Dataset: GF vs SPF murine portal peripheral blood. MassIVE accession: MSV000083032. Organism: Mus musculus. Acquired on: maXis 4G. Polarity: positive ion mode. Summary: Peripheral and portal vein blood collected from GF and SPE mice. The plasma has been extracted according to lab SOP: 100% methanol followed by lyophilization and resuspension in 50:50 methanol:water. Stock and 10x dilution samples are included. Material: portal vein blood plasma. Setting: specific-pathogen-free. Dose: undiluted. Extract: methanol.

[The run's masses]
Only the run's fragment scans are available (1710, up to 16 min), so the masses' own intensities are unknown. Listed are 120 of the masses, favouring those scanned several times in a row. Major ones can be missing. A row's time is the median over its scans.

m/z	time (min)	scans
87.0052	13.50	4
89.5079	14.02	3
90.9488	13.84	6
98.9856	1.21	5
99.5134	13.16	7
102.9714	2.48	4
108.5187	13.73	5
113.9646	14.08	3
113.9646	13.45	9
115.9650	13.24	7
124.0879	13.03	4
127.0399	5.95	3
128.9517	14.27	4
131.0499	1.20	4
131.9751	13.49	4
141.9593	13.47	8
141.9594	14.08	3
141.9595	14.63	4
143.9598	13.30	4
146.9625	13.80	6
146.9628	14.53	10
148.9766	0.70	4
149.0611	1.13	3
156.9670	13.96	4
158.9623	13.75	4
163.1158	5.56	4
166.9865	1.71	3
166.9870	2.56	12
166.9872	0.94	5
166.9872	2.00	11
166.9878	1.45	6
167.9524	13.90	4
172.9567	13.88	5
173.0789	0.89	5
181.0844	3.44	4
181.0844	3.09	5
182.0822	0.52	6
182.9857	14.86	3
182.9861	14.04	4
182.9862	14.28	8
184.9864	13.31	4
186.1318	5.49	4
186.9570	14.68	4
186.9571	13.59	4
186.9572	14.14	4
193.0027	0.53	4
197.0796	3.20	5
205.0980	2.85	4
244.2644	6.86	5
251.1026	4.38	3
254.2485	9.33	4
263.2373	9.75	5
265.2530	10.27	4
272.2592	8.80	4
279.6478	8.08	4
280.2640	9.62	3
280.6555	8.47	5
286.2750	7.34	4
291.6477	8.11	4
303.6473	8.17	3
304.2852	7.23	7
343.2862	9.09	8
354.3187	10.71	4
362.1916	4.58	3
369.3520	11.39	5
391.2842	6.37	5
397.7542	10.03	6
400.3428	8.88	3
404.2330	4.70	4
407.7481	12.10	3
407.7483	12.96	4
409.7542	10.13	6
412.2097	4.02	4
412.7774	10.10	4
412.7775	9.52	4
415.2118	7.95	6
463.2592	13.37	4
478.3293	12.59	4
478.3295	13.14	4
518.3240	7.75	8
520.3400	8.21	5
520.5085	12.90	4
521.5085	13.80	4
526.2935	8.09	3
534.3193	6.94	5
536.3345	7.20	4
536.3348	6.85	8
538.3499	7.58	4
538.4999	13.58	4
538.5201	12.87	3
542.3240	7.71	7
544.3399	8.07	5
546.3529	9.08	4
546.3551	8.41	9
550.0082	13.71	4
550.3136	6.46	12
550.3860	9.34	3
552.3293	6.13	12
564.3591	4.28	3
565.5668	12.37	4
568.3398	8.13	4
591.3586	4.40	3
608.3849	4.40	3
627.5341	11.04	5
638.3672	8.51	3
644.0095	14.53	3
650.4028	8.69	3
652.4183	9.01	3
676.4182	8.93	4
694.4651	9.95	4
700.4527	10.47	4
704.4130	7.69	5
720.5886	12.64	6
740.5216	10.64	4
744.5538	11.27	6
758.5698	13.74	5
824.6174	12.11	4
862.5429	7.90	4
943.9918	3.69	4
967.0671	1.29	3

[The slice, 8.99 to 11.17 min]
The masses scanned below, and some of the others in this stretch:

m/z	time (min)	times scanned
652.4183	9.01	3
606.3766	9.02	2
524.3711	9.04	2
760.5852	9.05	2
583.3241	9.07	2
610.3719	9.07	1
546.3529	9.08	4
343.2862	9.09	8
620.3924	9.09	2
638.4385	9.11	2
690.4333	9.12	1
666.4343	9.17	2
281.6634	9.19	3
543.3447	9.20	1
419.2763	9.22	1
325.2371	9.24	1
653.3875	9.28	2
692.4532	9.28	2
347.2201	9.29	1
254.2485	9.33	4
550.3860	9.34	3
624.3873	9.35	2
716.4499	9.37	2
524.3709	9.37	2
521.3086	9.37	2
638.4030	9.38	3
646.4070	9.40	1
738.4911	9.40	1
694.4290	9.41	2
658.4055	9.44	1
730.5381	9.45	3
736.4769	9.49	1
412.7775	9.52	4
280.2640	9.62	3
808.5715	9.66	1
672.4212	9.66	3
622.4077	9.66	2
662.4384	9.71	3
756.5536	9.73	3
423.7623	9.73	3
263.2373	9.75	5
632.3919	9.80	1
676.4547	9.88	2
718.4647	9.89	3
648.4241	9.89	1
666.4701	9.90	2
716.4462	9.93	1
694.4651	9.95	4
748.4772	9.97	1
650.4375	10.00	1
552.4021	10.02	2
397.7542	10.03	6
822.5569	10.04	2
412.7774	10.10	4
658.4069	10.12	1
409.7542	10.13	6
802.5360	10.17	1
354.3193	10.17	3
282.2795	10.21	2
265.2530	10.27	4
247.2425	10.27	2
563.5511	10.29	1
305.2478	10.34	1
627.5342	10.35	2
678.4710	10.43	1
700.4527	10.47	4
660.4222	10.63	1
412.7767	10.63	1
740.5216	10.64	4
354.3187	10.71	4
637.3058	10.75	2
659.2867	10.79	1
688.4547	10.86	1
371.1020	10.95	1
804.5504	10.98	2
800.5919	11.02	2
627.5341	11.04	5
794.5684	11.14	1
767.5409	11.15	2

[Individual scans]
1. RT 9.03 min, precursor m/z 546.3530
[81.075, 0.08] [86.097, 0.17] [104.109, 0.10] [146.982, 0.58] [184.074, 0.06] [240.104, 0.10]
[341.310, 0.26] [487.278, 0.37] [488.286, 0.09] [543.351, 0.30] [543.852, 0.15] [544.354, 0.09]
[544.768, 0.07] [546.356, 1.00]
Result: Likely the lipid LPC 18:0 (C26H54NO7P, [M+Na]+).

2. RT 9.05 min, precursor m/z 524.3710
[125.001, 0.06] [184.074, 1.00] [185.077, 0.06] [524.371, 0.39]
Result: Elutes with scan 1, and together they fit one molecule, C26H54NO7P, as [M+Na]+ there and [M+H]+ here. That would make the ion C26H55NO7P+.
Peaks:
- 524.371 C26H55NO7P+ precursor
- 184.074 C5H15NO4P+
- 125.001 C2H6O4P+

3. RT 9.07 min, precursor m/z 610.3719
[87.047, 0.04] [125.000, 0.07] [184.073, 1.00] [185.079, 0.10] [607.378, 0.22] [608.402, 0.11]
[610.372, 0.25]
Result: The ion is C29H57NO10P+. (p = 0.98). Likely class: Glycerophospholipids.
Peaks:
- 610.372 C29H57NO10P+ precursor
- 125.000 C2H6O4P+

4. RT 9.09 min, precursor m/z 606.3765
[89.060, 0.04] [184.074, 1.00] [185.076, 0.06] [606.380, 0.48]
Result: Tentatively the lipid PC 22:2;O (C30H56NO9P, [M+H]+). (p = 0.53).
Peaks:
- 606.380 C30H57NO9P+ precursor
- 184.074 C5H15NO4P+
- 89.060 C4H9O2+

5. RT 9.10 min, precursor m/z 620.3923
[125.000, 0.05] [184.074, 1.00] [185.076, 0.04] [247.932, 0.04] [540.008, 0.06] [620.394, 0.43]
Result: The ion is C31H59NO9P+. (p = 0.97). Likely class: Glycerophospholipids. A better scan would help confirm this.
Peaks:
- 620.394 C31H59NO9P+ precursor
- 184.074 C5H15NO4P+
- 125.000 C2H6O4P+

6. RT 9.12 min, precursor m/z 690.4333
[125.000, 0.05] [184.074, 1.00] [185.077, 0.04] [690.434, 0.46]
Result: Tentatively the lipid PS 29:2 (C35H64NO10P, [M+H]+). (p = 0.56).
Peaks:
- 690.434 C35H65NO10P+ precursor
- 184.074 C5H15NO4P+
- 125.000 C2H6O4P+

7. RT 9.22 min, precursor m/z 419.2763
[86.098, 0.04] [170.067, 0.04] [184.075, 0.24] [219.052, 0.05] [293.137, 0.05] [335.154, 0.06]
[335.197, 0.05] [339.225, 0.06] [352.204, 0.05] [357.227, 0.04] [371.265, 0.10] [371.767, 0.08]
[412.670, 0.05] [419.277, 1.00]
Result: Small ions: 86.098 C5H12N+.

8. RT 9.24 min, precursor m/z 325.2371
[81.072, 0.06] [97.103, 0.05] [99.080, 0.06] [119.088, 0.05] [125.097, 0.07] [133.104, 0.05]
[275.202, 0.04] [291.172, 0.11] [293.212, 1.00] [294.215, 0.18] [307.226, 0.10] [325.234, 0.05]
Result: Likely formula C19H32O4 ([M+H]+, ion C19H33O4+). (p = 0.78).
Peaks:
- 293.212 C18H29O3+ (CH4O lost)
- 275.202 C18H27O2+
- 125.097 C8H13O+
- 97.103 C7H13+

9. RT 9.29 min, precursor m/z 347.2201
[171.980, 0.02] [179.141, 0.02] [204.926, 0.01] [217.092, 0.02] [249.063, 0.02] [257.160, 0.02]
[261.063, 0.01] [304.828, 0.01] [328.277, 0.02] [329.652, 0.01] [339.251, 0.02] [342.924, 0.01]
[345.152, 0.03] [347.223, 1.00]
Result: Elutes with scan 8, and the two masses fit one molecule, C19H32O4, as [M+H]+ there and [M+Na]+ here. That would make the ion C19H32NaO4+.

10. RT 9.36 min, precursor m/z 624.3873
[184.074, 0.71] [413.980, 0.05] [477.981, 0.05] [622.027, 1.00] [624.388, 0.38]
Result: Ion formula probably C30H59NO10P+.

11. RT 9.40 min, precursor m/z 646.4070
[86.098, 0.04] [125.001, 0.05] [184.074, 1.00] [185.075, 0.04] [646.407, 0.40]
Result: Ion formula probably C33H61NO9P+.
Peaks:
- 646.407 C33H61NO9P+ precursor
- 184.074 C5H15NO4P+
- 125.001 C2H6O4P+

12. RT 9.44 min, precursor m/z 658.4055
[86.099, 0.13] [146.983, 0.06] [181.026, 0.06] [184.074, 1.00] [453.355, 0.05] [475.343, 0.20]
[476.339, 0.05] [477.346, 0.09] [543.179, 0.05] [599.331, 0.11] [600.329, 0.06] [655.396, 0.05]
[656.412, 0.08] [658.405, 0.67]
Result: Ion formula probably C32H62NNaO9P+. (p = 0.79). Likely class: Glycerophospholipids. This ion alone may not settle the call.
Peaks:
- 658.405 C32H62NNaO9P+ precursor
- 600.329 C28H52NNaO9P+ (C4H10 lost)
- 476.339 C26H47NNaO5+
- 146.983 C2H5NaO4P+

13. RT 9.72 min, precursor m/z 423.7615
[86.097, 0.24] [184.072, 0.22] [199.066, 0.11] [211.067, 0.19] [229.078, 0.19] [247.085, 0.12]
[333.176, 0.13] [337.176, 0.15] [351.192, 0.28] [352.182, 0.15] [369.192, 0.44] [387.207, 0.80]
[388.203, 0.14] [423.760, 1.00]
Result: Small ions: 86.097 C5H12N+.

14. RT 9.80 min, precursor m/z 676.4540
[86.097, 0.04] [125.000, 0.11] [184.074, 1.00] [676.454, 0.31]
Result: Ion formula probably C35H67NO9P+.
Peaks:
- 676.454 C35H67NO9P+ precursor
- 184.074 C5H15NO4P+
- 125.000 C2H6O4P+
- 86.097 C5H12N+

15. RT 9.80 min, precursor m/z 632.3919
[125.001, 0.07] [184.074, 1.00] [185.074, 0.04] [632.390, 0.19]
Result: Tentatively the lipid PC 24:3;O (C32H58NO9P, [M+H]+). (p = 0.79).
Peaks:
- 632.390 C32H59NO9P+ precursor
- 184.074 C5H15NO4P+
- 125.001 C2H6O4P+

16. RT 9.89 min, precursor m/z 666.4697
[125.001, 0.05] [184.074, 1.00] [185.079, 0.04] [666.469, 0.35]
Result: Ion formula probably C34H69NO9P+. (p = 0.75). Likely class: Glycerophospholipids.
Peaks:
- 666.469 C34H69NO9P+ precursor
- 184.074 C5H15NO4P+
- 125.001 C2H6O4P+

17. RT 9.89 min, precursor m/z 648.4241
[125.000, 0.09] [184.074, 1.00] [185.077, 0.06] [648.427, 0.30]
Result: Ion formula probably C33H63NO9P+.
Peaks:
- 648.427 C33H63NO9P+ precursor
- 184.074 C5H15NO4P+
- 125.000 C2H6O4P+

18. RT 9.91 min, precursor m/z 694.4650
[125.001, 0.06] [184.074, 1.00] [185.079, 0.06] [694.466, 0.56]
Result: Likely the lipid PC 27:1;O2 (C35H68NO10P, [M+H]+). (p = 0.83).
Peaks:
- 694.466 C35H69NO10P+ precursor
- 184.074 C5H15NO4P+
- 125.001 C2H6O4P+

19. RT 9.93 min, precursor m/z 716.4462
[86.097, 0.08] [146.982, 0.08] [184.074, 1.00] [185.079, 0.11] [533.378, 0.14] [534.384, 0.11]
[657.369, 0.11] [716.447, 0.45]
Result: Elutes with scan 18, and the two masses fit one molecule, C35H68NO10P, as [M+H]+ there and [M+Na]+ here. That would make the ion C35H68NNaO10P+.
Peaks:
- 716.447 C35H68NNaO10P+ precursor
- 146.982 C2H5NaO4P+
- 86.097 C5H12N+

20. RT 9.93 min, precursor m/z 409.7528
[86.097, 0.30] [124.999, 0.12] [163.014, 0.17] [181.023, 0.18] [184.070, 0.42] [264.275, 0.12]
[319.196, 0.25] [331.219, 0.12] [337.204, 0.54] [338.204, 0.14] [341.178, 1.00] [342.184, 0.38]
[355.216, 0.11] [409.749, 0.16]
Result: Small ions: 86.097 C5H12N+. Possible markers: 86.097 (leucine or isoleucine immonium).

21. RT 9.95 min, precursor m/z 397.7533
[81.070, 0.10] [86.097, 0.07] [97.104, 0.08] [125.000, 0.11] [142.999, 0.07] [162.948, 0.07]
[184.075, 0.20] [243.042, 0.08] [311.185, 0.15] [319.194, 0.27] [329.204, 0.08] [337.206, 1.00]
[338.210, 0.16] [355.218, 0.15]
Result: Small ions: 86.097 C5H12N+, 81.070 C6H9+.

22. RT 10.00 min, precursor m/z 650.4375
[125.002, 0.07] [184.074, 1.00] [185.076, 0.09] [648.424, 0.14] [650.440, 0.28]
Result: Tentatively the lipid PC 25:1;O (C33H64NO9P, [M+H]+). (p = 0.54).
Peaks:
- 650.440 C33H65NO9P+ precursor
- 184.074 C5H15NO4P+
- 125.002 C2H6O4P+

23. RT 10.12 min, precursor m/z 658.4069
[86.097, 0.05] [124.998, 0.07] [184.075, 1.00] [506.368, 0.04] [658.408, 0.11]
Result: Ion formula probably C34H61NO9P+. (p = 0.80). Likely class: Glycerophospholipids.
Peaks:
- 658.408 C34H61NO9P+ precursor
- 506.368 C33H48NO3+
- 184.075 C5H15NO4P+
- 86.097 C5H12N+

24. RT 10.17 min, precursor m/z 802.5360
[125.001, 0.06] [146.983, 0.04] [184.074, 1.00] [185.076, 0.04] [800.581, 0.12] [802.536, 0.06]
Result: The ion is C44H78NNaO8P+. (p = 0.94). Likely class: Glycerophospholipids.
Peaks:
- 802.536 C44H78NNaO8P+ precursor
- 146.983 C2H5NaO4P+

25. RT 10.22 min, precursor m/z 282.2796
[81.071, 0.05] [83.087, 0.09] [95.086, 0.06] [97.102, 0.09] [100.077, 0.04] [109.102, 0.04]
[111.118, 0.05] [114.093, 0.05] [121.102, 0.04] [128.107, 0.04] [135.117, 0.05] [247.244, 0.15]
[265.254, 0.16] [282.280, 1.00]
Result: Tentatively the lipid FA 18:1 amide (C18H35NO, [M+H]+). (p = 0.52).
Peaks:
- 282.280 C18H36NO+ precursor
- 265.254 C18H33O+ (NH3 lost)
- 247.244 C18H31+ (H2O + NH3 lost)
- 135.117 C10H15+
- 128.107 C7H14NO+
- 121.102 C9H13+
- 114.093 C6H12NO+
- 111.118 C8H15+
- 109.102 C8H13+
- 100.077 C5H10NO+
- 97.102 C7H13+
- 95.086 C7H11+
- 83.087 C6H11+
- 81.071 C6H9+

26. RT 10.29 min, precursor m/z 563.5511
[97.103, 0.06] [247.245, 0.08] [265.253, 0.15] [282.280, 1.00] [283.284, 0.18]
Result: Elutes with scan 25, and the two masses fit one molecule, C18H35NO, as [M+H]+ there and [2M+H]+ here. The ion is then C36H71N2O2+.
Peaks:
- 282.280 C18H36NO+
- 265.253 C18H33O+
- 247.245 C18H31+
- 97.103 C7H13+

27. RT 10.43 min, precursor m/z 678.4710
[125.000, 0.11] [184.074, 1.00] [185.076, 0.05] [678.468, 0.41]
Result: The ion is C35H69NO9P+. (p = 0.98). Likely class: Glycerophospholipids.
Peaks:
- 678.468 C35H69NO9P+ precursor
- 184.074 C5H15NO4P+
- 125.000 C2H6O4P+

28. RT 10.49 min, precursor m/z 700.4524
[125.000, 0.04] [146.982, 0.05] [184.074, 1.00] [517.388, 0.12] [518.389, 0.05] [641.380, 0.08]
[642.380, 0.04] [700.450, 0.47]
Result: Ion formula probably C35H68NNaO9P+. (p = 0.62).
Peaks:
- 700.450 C35H68NNaO9P+ precursor
- 642.380 C31H58NNaO9P+ (C4H10 lost)
- 641.380 C32H59NaO9P+ (C3H9N lost)
- 517.388 C30H54NaO5+
- 146.982 C2H5NaO4P+

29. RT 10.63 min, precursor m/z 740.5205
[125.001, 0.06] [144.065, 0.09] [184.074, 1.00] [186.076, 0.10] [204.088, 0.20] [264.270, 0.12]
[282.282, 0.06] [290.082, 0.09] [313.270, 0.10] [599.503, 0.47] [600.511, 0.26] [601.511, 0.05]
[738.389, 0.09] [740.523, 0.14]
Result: The ion is C41H75NO8P+. (p = 1.00). Likely class: Glycerophospholipids.
Peaks:
- 740.523 C41H75NO8P+ precursor
- 282.282 C18H36NO+
- 264.270 C18H34N+
- 204.088 C8H14NO5+
- 184.074 C5H15NO4P+
- 125.001 C2H6O4P+

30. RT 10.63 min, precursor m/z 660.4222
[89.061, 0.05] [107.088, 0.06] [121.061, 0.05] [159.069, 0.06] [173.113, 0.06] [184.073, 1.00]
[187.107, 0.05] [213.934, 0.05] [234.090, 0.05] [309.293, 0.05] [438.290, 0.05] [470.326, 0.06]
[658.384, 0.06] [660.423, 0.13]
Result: Ion formula probably C34H63NO9P+. (p = 0.58).
Peaks:
- 660.423 C34H63NO9P+ precursor
- 470.326 C22H49NO7P+
- 438.290 C24H40NO6+
- 234.090 C9H17NO4P+

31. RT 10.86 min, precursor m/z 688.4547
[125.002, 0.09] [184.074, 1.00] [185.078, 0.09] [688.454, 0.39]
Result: Ion formula probably C36H67NO9P+. (p = 0.88). Likely class: Glycerophospholipids.
Peaks:
- 688.454 C36H67NO9P+ precursor
- 184.074 C5H15NO4P+

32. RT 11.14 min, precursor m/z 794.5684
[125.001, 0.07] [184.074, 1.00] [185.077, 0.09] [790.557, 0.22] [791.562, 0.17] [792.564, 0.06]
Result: Precursor ion composition C45H81NO8P+; no structure assigned.
Peaks:
- 184.074 C5H15NO4P+
- 125.001 C2H6O4P+

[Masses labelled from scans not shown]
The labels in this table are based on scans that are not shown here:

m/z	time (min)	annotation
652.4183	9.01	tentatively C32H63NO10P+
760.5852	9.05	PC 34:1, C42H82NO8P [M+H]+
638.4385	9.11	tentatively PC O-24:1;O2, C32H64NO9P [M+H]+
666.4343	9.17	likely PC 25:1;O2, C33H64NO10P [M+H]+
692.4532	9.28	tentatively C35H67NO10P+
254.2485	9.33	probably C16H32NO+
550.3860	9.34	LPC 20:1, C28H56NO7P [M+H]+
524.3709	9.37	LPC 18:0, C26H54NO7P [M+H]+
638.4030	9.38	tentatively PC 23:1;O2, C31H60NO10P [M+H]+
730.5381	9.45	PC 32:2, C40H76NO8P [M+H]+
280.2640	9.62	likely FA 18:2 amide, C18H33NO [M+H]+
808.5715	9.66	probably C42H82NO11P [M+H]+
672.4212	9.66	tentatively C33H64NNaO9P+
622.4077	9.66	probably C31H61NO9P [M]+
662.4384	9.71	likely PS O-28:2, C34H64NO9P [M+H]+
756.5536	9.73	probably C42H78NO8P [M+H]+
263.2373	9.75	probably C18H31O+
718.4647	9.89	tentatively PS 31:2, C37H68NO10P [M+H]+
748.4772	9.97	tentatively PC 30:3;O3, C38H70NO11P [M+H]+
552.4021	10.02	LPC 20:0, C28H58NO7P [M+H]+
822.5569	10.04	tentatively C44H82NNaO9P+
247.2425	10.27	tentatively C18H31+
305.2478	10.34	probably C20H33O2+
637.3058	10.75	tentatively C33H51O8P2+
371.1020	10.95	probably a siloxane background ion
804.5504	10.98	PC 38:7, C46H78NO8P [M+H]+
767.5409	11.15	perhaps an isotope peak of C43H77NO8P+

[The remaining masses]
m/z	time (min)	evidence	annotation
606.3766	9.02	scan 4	tentatively PC 22:2;O, C30H56NO9P [M+H]+
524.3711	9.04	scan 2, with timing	probably [M+H]+ of the molecule that gives 546.3529 (likely LPC 18:0)
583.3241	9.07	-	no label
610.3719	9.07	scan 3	C29H57NO10P+
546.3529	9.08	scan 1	likely LPC 18:0, C26H54NO7P [M+Na]+
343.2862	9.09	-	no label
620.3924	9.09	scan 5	probably C31H59NO9P+
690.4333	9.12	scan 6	tentatively PS 29:2, C35H64NO10P [M+H]+
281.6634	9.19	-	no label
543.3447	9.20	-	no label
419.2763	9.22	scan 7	no label
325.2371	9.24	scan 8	probably C19H32O4 [M+H]+
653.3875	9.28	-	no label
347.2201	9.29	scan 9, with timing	probably [M+Na]+ of the molecule that gives 325.2371 (C19H32O4)
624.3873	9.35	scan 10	tentatively C30H59NO10P+
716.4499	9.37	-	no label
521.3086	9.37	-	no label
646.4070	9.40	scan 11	tentatively C33H61NO9P+
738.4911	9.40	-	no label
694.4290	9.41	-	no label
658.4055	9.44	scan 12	tentatively C32H62NNaO9P+
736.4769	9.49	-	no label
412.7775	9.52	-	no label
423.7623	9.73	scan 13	no label
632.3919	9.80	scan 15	tentatively PC 24:3;O, C32H58NO9P [M+H]+
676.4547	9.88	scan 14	tentatively C35H67NO9P+
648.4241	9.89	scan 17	tentatively C33H63NO9P+
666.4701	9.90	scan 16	tentatively C34H69NO9P+
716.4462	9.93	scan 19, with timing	probably [M+Na]+ of the molecule that gives 694.4651 (likely PC 27:1;O2)
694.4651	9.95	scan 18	likely PC 27:1;O2, C35H68NO10P [M+H]+
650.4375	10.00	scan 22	tentatively PC 25:1;O, C33H64NO9P [M+H]+
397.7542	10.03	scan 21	no label
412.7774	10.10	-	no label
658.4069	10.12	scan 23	tentatively C34H61NO9P+
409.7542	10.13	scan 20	no label
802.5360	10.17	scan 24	C44H78NNaO8P+
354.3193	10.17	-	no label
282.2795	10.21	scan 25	tentatively FA 18:1 amide, C18H35NO [M+H]+, usually a lab contaminant
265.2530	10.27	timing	probably [M+H-NH3]+ of the molecule that gives 282.2795 (tentatively FA 18:1 amide), usually a lab contaminant
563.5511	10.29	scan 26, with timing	probably [2M+H]+ of the molecule that gives 282.2795 (tentatively FA 18:1 amide), usually a lab contaminant
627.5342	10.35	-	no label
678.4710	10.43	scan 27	C35H69NO9P+
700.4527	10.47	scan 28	tentatively C35H68NNaO9P+
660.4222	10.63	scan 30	tentatively C34H63NO9P+
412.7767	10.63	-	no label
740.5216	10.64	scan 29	C41H75NO8P+
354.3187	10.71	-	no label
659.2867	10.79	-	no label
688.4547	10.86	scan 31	tentatively C36H67NO9P+
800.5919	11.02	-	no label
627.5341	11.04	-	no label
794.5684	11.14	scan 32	C45H81NO8P+

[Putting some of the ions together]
- At 9.08 min, 2 masses probably come from one molecule, likely LPC 18:0 (C26H54NO7P): 546.3529 [M+Na]+ and 524.3711 [M+H]+.
- At 9.24 min, 2 masses probably come from one molecule, C19H32O4: 325.2371 [M+H]+ and 347.2201 [M+Na]+.
- At 9.95 min, 2 masses probably come from one molecule, likely PC 27:1;O2 (C35H68NO10P): 694.4651 [M+H]+ and 716.4462 [M+Na]+.
- At 10.21 min, 3 masses probably come from one molecule, tentatively FA 18:1 amide (C18H35NO), usually a lab contaminant: 282.2795 [M+H]+, 563.5511 [2M+H]+ and 265.2530 [M+H-NH3]+.